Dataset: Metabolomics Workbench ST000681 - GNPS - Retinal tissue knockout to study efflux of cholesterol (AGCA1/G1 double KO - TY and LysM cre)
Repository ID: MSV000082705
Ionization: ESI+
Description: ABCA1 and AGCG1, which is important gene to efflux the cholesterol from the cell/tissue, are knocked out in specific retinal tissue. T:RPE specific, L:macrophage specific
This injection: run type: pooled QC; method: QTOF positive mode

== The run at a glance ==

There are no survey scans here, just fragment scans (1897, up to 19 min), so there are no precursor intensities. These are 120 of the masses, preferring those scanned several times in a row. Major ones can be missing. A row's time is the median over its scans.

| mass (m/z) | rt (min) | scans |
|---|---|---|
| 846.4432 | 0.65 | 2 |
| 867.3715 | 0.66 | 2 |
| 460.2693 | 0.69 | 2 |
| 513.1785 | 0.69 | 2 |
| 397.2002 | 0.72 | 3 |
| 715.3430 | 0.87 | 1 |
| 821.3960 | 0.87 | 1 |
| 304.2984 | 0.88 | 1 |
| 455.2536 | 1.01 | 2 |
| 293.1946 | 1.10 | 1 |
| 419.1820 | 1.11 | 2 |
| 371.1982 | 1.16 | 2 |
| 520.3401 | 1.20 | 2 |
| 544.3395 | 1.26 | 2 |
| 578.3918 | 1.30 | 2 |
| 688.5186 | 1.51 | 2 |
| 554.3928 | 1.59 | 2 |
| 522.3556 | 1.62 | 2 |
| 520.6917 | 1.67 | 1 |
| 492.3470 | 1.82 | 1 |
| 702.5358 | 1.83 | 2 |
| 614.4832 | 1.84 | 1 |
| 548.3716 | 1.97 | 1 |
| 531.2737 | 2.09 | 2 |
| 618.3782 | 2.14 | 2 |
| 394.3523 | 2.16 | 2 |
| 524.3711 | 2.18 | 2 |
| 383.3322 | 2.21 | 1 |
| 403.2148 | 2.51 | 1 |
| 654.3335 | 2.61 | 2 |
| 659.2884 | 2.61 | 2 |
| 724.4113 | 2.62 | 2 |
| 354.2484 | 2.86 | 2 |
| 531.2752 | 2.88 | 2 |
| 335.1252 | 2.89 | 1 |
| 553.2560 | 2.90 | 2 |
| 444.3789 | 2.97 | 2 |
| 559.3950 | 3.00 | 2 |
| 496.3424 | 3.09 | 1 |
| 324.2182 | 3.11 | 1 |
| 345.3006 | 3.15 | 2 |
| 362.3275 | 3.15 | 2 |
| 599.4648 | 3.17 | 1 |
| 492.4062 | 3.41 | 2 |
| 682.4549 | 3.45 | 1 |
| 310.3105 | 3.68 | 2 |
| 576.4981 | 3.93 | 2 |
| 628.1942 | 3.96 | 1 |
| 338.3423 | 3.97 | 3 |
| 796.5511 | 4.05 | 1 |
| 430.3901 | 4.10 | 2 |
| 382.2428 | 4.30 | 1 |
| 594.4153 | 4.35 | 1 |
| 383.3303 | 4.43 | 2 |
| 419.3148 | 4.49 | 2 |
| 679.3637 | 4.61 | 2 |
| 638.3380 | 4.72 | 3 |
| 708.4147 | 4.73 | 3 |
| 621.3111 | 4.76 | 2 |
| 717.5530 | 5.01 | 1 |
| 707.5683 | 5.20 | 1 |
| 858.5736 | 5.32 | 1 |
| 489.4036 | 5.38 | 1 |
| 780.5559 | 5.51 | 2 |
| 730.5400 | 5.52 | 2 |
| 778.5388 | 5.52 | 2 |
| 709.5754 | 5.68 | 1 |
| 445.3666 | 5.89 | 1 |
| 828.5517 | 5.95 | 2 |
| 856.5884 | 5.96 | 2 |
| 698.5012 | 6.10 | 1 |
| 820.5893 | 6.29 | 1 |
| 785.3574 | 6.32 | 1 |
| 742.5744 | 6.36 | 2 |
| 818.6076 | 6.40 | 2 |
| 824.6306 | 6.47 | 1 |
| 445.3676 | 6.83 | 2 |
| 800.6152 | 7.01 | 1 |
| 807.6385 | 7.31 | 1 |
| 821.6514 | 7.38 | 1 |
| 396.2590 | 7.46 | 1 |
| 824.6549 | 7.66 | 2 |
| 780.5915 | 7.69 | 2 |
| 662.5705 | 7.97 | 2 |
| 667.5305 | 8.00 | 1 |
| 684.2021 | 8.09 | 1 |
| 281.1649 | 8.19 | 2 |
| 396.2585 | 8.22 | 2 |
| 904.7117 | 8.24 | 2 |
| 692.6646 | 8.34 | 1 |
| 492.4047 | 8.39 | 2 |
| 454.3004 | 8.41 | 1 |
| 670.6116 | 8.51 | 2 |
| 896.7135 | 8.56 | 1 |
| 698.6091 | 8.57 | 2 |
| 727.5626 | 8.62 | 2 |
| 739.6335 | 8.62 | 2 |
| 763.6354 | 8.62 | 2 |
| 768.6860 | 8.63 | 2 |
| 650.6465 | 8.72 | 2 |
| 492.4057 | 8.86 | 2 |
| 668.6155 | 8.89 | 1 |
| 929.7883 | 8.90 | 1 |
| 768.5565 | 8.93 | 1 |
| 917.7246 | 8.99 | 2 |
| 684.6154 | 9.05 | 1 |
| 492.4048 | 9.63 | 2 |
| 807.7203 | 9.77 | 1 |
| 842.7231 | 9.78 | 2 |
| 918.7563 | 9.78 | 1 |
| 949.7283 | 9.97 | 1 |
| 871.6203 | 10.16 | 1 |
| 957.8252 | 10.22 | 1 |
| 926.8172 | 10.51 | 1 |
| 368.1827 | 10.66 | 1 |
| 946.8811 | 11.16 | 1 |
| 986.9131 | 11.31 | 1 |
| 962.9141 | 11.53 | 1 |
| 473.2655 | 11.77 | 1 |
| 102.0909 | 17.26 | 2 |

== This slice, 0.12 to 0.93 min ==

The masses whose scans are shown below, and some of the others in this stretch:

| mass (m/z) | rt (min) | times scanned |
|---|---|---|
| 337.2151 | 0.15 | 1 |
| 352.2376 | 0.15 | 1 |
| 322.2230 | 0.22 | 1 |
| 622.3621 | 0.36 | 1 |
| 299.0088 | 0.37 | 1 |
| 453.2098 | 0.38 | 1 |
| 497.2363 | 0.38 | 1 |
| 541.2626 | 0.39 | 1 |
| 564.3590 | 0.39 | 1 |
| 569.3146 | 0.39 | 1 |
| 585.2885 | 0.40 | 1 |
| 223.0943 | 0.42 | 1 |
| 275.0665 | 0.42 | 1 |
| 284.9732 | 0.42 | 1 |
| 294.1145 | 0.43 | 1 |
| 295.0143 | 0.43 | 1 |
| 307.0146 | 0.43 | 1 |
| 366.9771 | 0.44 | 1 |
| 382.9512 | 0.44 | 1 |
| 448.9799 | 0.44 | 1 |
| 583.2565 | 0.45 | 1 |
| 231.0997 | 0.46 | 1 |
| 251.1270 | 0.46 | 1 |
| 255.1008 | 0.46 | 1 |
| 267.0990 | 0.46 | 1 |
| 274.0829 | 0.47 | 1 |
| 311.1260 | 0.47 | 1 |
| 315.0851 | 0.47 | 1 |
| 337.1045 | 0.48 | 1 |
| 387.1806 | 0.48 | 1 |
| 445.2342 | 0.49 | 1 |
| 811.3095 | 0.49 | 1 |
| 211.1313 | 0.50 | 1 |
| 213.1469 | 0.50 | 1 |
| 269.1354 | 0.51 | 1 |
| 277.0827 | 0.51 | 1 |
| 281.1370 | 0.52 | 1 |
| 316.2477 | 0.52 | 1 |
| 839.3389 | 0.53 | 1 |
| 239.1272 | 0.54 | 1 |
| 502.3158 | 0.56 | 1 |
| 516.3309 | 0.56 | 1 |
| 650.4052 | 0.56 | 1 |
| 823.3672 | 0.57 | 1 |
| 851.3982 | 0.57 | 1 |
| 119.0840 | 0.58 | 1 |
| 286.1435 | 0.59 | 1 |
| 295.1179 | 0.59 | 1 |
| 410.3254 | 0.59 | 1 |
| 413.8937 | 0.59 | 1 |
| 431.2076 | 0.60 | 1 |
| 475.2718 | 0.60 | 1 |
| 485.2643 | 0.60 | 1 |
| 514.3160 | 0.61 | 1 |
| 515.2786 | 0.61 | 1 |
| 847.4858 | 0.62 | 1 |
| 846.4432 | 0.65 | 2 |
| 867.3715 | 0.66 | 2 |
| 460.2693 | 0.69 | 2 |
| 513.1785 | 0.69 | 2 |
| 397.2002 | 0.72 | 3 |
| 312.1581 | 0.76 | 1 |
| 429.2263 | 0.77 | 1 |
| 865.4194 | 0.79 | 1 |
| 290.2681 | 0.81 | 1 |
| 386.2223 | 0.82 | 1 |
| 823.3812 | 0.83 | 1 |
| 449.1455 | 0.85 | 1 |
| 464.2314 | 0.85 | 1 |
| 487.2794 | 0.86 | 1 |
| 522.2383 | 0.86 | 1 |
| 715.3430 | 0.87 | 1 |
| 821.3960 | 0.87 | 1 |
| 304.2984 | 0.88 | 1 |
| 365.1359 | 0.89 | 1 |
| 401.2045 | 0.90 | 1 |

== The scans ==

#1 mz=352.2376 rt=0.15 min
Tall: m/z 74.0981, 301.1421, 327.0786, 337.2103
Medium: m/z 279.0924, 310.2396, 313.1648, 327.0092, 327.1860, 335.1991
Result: Unknown.

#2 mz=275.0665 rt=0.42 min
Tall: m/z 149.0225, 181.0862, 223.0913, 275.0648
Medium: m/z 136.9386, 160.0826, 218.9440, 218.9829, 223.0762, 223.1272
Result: Ion formula probably C13H11N2O5+.

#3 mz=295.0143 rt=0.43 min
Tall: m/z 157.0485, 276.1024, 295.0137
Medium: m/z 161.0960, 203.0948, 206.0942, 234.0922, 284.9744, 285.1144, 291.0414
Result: Likely inorganic or metal-containing ion. This scan alone may not settle the call. Confidence 0.76.

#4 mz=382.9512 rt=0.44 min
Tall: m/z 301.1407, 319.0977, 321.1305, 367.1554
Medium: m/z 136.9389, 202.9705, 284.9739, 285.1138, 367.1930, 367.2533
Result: Likely inorganic or metal-containing ion. This scan alone may not settle the call. Confidence 0.61.

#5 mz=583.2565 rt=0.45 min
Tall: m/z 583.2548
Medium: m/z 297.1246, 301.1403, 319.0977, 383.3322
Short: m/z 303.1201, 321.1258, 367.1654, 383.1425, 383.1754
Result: Ion formula probably C33H35N4O6+. Confidence 0.57.
Assigned peaks:
297.1246 = C17H17N2O3+
301.1403 = C13H21N2O6+
303.1201 = C15H17N3O4+•
367.1654 = C21H23N2O4+
383.1754 = C25H23N2O2+
583.2548 = C33H35N4O6+ (precursor)

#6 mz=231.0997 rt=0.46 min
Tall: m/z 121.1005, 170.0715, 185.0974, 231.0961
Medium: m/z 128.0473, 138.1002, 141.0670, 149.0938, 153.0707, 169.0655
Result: Small ions: 121.1005 C9H13+.

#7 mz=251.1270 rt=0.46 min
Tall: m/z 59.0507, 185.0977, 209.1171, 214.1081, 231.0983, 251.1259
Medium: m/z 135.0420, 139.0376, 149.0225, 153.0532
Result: Ion formula probably C12H20NaO4+. This spectrum alone may not be enough to confirm it.

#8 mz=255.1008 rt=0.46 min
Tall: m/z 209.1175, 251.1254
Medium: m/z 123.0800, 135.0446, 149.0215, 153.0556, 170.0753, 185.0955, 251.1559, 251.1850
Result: Unknown.

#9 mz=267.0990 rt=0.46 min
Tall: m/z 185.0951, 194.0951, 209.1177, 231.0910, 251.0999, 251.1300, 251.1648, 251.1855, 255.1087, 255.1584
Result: No annotation.

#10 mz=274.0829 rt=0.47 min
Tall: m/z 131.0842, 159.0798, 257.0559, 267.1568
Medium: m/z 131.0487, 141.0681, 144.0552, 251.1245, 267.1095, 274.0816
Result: Precursor loses NH3 to 257.0559. Small ions: 144.0552 C8H6N3+.

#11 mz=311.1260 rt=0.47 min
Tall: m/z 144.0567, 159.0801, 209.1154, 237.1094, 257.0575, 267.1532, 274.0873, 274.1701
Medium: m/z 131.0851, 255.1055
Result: Small ions: 131.0851 C10H11+.

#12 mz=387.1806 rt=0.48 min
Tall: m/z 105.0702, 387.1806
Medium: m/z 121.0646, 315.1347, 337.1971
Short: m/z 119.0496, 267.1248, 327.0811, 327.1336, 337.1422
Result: [M+H]+ of C22H26O6; best candidate, uncertain: Cc1ccc(C2OC3COC(c4ccc(C)cc4)OC3C(C(O)CO)O2)cc1. Confidence 0.62.
Assigned peaks:
105.0702 = C8H9+
119.0496 = C8H7O+
121.0646 = C8H9O+
387.1806 = C22H27O6+ (precursor)
Candidates for C22H26O6 [M+H]+, with the chance of each:
62% Cc1ccc(C2OC3COC(c4ccc(C)cc4)OC3C(C(O)CO)O2)cc1
3% Cc1ccccc1C1OC2COC(c3ccccc3C)OC2C(C(O)CO)O1
35% something else

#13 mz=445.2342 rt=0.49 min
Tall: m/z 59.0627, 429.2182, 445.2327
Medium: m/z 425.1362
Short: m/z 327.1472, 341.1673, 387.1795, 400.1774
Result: Ion formula C24H33N2O6+; adduct and structure open. Another ion of the same compound would help confirm this.

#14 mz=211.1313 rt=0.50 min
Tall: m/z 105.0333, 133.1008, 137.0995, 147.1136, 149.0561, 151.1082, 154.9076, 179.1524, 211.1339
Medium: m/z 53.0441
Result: Small ions: 133.1008 C10H13+.

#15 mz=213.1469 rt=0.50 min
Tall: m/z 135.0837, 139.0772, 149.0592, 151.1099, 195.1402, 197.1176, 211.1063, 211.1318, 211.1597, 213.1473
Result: Not annotated.

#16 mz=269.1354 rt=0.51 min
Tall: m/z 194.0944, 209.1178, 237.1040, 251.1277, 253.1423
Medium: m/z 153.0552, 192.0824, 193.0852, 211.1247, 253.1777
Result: Unknown.

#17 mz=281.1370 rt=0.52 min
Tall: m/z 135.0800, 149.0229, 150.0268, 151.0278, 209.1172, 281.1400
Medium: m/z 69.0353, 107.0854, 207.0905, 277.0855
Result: Ion formula probably C15H21O5+. Much of the strong signal is not assigned to this ion.

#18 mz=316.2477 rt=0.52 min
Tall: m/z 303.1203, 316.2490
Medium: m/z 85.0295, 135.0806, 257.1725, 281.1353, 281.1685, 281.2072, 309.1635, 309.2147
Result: No confident match or formula.

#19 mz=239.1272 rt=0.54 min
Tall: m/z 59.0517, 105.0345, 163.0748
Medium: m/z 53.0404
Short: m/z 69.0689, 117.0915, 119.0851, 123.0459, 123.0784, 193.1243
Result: C13H19O4+; most likely C13H18O4 as [M+H]+. No structure assigned. Confidence 0.90. Likely class: Benzene and substituted derivatives. This scan alone may not settle the call.
Assigned peaks:
119.0851 = C9H11+
163.0748 = C10H11O2+
Candidates for C13H18O4 [M+H]+, with the chance of each:
16% 1-(2-hydroxypropoxy)propan-2-yl benzoate, CC(O)COCC(C)OC(=O)c1ccccc1
5% 1-(1-hydroxypropan-2-yloxy)propan-2-yl benzoate, CC(CO)OCC(C)OC(=O)c1ccccc1
3% 2-(2-hydroxypropoxy)propyl benzoate, CC(O)COC(C)COC(=O)c1ccccc1
3% 3-(3-hydroxypropoxy)propyl benzoate, O=C(OCCCOCCCO)c1ccccc1
73% something else

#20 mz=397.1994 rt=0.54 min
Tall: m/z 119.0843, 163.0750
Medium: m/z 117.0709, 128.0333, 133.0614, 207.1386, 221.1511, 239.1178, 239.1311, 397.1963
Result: Ion formula C24H29O5+; adduct and structure open. This scan alone may not settle the call. Confidence 0.94.
Assigned peaks:
163.0750 = C10H11O2+
207.1386 = C13H19O2+
397.1963 = C24H29O5+ (precursor)
Candidates for C24H30O6 [M+H-H2O]+, with the chance of each:
17% Dimethyldibenzylidene sorbitol, Cc1ccc(C2OC3COC(c4ccc(C)c(C)c4)OC3C(C(O)CO)O2)cc1C
6% Cc1ccc(C)c(C2OC3COC(c4cc(C)ccc4C)OC3C(C(O)CO)O2)c1
77% something else

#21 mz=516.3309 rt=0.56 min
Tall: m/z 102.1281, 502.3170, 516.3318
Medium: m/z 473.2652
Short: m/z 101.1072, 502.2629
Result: Small ions: 102.1281 C6H16N+. Formula candidates: C30H46NO6+, score 0.16.

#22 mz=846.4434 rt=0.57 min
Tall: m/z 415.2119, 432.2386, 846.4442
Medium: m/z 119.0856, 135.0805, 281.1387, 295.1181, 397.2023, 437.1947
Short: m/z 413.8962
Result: Small ions: 135.0805 C9H11O+, 119.0856 C9H11+.

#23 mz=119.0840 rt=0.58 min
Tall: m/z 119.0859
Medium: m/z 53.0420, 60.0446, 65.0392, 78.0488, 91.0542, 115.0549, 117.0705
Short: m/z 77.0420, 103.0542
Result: Small ions: 103.0542 C8H7+, 91.0542 C7H7+.

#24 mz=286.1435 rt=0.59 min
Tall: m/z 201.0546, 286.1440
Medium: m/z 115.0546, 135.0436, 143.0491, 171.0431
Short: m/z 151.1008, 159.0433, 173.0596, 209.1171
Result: [M+H]+ of Piperine (C17H19NO3); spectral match. O=C(C=CC=Cc1ccc2c(c1)OCO2)N1CCCCC1. (Alkaloids and derivatives).
Assigned peaks:
115.0546 = C9H7+
135.0436 = C8H7O2+
143.0491 = C10H7O+
159.0433 = C10H7O2+
171.0431 = C11H7O2+
173.0596 = C11H9O2+ (piece *C=CC=Cc1ccc2c(c1)OCO2)
201.0546 = C12H9O3+ (piece *C(=O)C=CC=Cc1ccc2c(c1)OCO2)
286.1440 = C17H20NO3+ (precursor)

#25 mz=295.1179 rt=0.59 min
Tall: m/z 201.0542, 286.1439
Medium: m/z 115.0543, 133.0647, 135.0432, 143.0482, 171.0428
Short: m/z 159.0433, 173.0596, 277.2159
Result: Ion formula probably C15H19O6+. This scan alone may not settle the call. Much of the strong signal is not assigned to this ion.

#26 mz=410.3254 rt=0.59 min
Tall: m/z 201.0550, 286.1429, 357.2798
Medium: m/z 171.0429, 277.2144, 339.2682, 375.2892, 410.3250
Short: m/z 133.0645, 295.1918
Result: Ion formula probably C24H44NO4+. This scan alone may not settle the call.

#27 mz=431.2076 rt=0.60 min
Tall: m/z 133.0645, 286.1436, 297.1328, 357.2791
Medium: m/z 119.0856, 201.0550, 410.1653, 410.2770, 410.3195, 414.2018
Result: C24H31O7+; most likely C24H30O7 as [M+H]+. No structure assigned. This scan alone may not settle the call. Confidence 0.89.
Assigned peaks:
119.0856 = C9H11+
133.0645 = C9H9O+
201.0550 = C12H9O3+
297.1328 = C15H21O6+

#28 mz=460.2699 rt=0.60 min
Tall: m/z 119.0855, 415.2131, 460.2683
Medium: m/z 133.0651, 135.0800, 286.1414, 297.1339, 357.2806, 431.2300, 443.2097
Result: Formula candidates: C26H38NO6+, score 0.56. Assuming C26H38NO6+: fragment formulas: 415.2131 C24H31O6+, 297.1339 C15H21O6+, 135.0800 C9H11O+, 133.0651 C9H9O+, 119.0855 C9H11+. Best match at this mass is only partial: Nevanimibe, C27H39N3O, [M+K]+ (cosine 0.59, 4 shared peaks).

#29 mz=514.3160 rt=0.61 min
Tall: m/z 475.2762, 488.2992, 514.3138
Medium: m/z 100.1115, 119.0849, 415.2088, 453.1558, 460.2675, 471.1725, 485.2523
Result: Small ions: 119.0849 C9H11+, 100.1115 C6H14N+.

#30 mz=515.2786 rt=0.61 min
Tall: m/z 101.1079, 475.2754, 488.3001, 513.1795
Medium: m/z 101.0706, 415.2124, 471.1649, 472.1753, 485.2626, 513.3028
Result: Small ions: 101.1079 C5H13N2+, 101.0706 C4H9N2O+.

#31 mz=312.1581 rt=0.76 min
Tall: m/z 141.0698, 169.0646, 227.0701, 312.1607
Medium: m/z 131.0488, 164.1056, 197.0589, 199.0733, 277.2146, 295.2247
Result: Ion formula C19H22NO3+; adduct and structure open. Confidence 1.00. Likely class: Benzodioxoles.
Assigned peaks:
131.0488 = C9H7O+
141.0698 = C11H9+
169.0646 = C12H9O+
197.0589 = C13H9O2+
227.0701 = C14H11O3+
312.1607 = C19H22NO3+ (precursor)

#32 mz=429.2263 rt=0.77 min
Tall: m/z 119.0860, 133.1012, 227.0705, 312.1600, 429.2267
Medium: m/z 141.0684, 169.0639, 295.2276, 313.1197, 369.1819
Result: Small ions: 133.1012 C10H13+, 119.0860 C9H11+.

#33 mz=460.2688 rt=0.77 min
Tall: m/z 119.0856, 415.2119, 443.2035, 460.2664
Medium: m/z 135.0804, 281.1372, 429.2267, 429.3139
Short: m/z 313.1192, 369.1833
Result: Ion formula probably C26H38NO6+. Confidence 0.59.
Assigned peaks:
119.0856 = C9H11+
135.0804 = C9H11O+
281.1372 = C15H21O5+
415.2119 = C24H31O6+
429.2267 = C25H33O6+
460.2664 = C26H38NO6+ (precursor)

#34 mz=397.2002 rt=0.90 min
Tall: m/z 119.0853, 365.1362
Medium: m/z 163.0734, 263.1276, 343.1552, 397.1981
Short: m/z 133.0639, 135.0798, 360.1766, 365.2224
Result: Ion formula probably C24H29O5+. This scan alone may not settle the call. Much of the strong signal is not assigned to this ion.

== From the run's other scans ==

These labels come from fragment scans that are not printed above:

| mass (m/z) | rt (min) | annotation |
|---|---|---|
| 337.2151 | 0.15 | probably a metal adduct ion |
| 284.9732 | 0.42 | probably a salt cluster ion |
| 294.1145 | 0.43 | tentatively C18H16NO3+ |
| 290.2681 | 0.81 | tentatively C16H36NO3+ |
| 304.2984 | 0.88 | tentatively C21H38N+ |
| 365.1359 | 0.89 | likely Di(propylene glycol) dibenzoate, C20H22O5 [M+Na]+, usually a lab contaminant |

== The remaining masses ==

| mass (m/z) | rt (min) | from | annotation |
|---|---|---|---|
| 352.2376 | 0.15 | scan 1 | unlabelled |
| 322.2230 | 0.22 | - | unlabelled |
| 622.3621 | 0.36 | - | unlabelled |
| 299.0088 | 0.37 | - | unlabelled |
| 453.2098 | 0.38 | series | likely an ethoxylated polymer, one of a series with steps of C2H4O |
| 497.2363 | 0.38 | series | likely an ethoxylated polymer, one of a series with steps of C2H4O |
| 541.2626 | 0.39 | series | likely an ethoxylated polymer, one of a series with steps of C2H4O |
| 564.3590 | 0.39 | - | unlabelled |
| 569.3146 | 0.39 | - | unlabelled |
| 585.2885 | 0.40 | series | likely an ethoxylated polymer, one of a series with steps of C2H4O |
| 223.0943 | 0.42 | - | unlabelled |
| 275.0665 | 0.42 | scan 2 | tentatively C13H11N2O5+ |
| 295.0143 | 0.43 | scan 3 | probably an inorganic or metal-containing ion |
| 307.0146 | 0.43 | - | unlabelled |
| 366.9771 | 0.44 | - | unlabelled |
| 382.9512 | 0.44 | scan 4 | probably an inorganic or metal-containing ion |
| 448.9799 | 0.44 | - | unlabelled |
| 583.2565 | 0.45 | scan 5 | tentatively C33H35N4O6+ |
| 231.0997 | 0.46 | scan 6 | unlabelled |
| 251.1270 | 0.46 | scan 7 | tentatively C12H20NaO4+ |
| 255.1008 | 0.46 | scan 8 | unlabelled |
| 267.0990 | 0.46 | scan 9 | unlabelled |
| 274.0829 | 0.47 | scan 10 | unlabelled |
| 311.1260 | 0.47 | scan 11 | unlabelled |
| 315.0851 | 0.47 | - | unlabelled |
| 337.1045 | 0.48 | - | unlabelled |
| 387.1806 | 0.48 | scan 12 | tentatively Cc1ccc(C2OC3COC(c4ccc(C)cc4)OC3C(C(O)CO)O2)cc1, C22H26O6 [M+H]+ |
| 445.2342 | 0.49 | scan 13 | probably C24H33N2O6+ |
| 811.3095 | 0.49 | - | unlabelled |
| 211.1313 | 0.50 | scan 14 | unlabelled |
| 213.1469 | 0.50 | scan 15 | unlabelled |
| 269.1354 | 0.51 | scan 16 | unlabelled |
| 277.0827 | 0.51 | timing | probably [M+K]+ of the molecule that gives 239.1272 (C13H18O4) |
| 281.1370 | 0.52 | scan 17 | tentatively C15H21O5+ (the spectrum may be mixed) |
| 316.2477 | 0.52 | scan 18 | unlabelled |
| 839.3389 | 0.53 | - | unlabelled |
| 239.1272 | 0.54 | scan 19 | probably C13H18O4 [M+H]+ |
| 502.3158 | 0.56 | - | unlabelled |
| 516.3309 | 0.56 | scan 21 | unlabelled |
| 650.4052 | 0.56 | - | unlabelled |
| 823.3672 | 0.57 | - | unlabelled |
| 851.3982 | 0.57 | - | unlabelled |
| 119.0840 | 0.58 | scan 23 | unlabelled |
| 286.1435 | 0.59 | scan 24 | putatively Piperine, C17H19NO3 [M+H]+ |
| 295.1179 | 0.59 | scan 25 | tentatively C15H19O6+ (the spectrum may be mixed) |
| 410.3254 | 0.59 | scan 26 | tentatively C24H44NO4+ |
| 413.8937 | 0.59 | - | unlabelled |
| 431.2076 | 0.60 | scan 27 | probably C24H30O7 [M+H]+ |
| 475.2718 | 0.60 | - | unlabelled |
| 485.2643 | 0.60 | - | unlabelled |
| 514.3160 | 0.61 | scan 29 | unlabelled |
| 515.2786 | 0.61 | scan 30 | unlabelled |
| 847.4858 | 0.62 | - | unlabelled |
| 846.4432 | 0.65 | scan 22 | unlabelled |
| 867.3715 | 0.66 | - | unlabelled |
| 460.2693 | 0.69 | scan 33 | tentatively C26H38NO6+ |
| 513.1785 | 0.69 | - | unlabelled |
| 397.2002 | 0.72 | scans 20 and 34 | probably C24H29O5+ |
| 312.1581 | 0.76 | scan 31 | C19H22NO3+ |
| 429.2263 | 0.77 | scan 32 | unlabelled |
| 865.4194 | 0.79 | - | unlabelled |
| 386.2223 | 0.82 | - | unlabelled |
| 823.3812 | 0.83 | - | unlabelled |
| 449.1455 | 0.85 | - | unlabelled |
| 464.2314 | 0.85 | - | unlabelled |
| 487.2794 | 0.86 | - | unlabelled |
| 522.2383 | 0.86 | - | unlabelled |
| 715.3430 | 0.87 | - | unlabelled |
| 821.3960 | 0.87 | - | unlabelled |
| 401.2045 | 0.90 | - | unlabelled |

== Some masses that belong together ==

- At 0.54 min, 2 masses probably come from one molecule, C13H18O4: 239.1272 [M+H]+ and 277.0827 [M+K]+.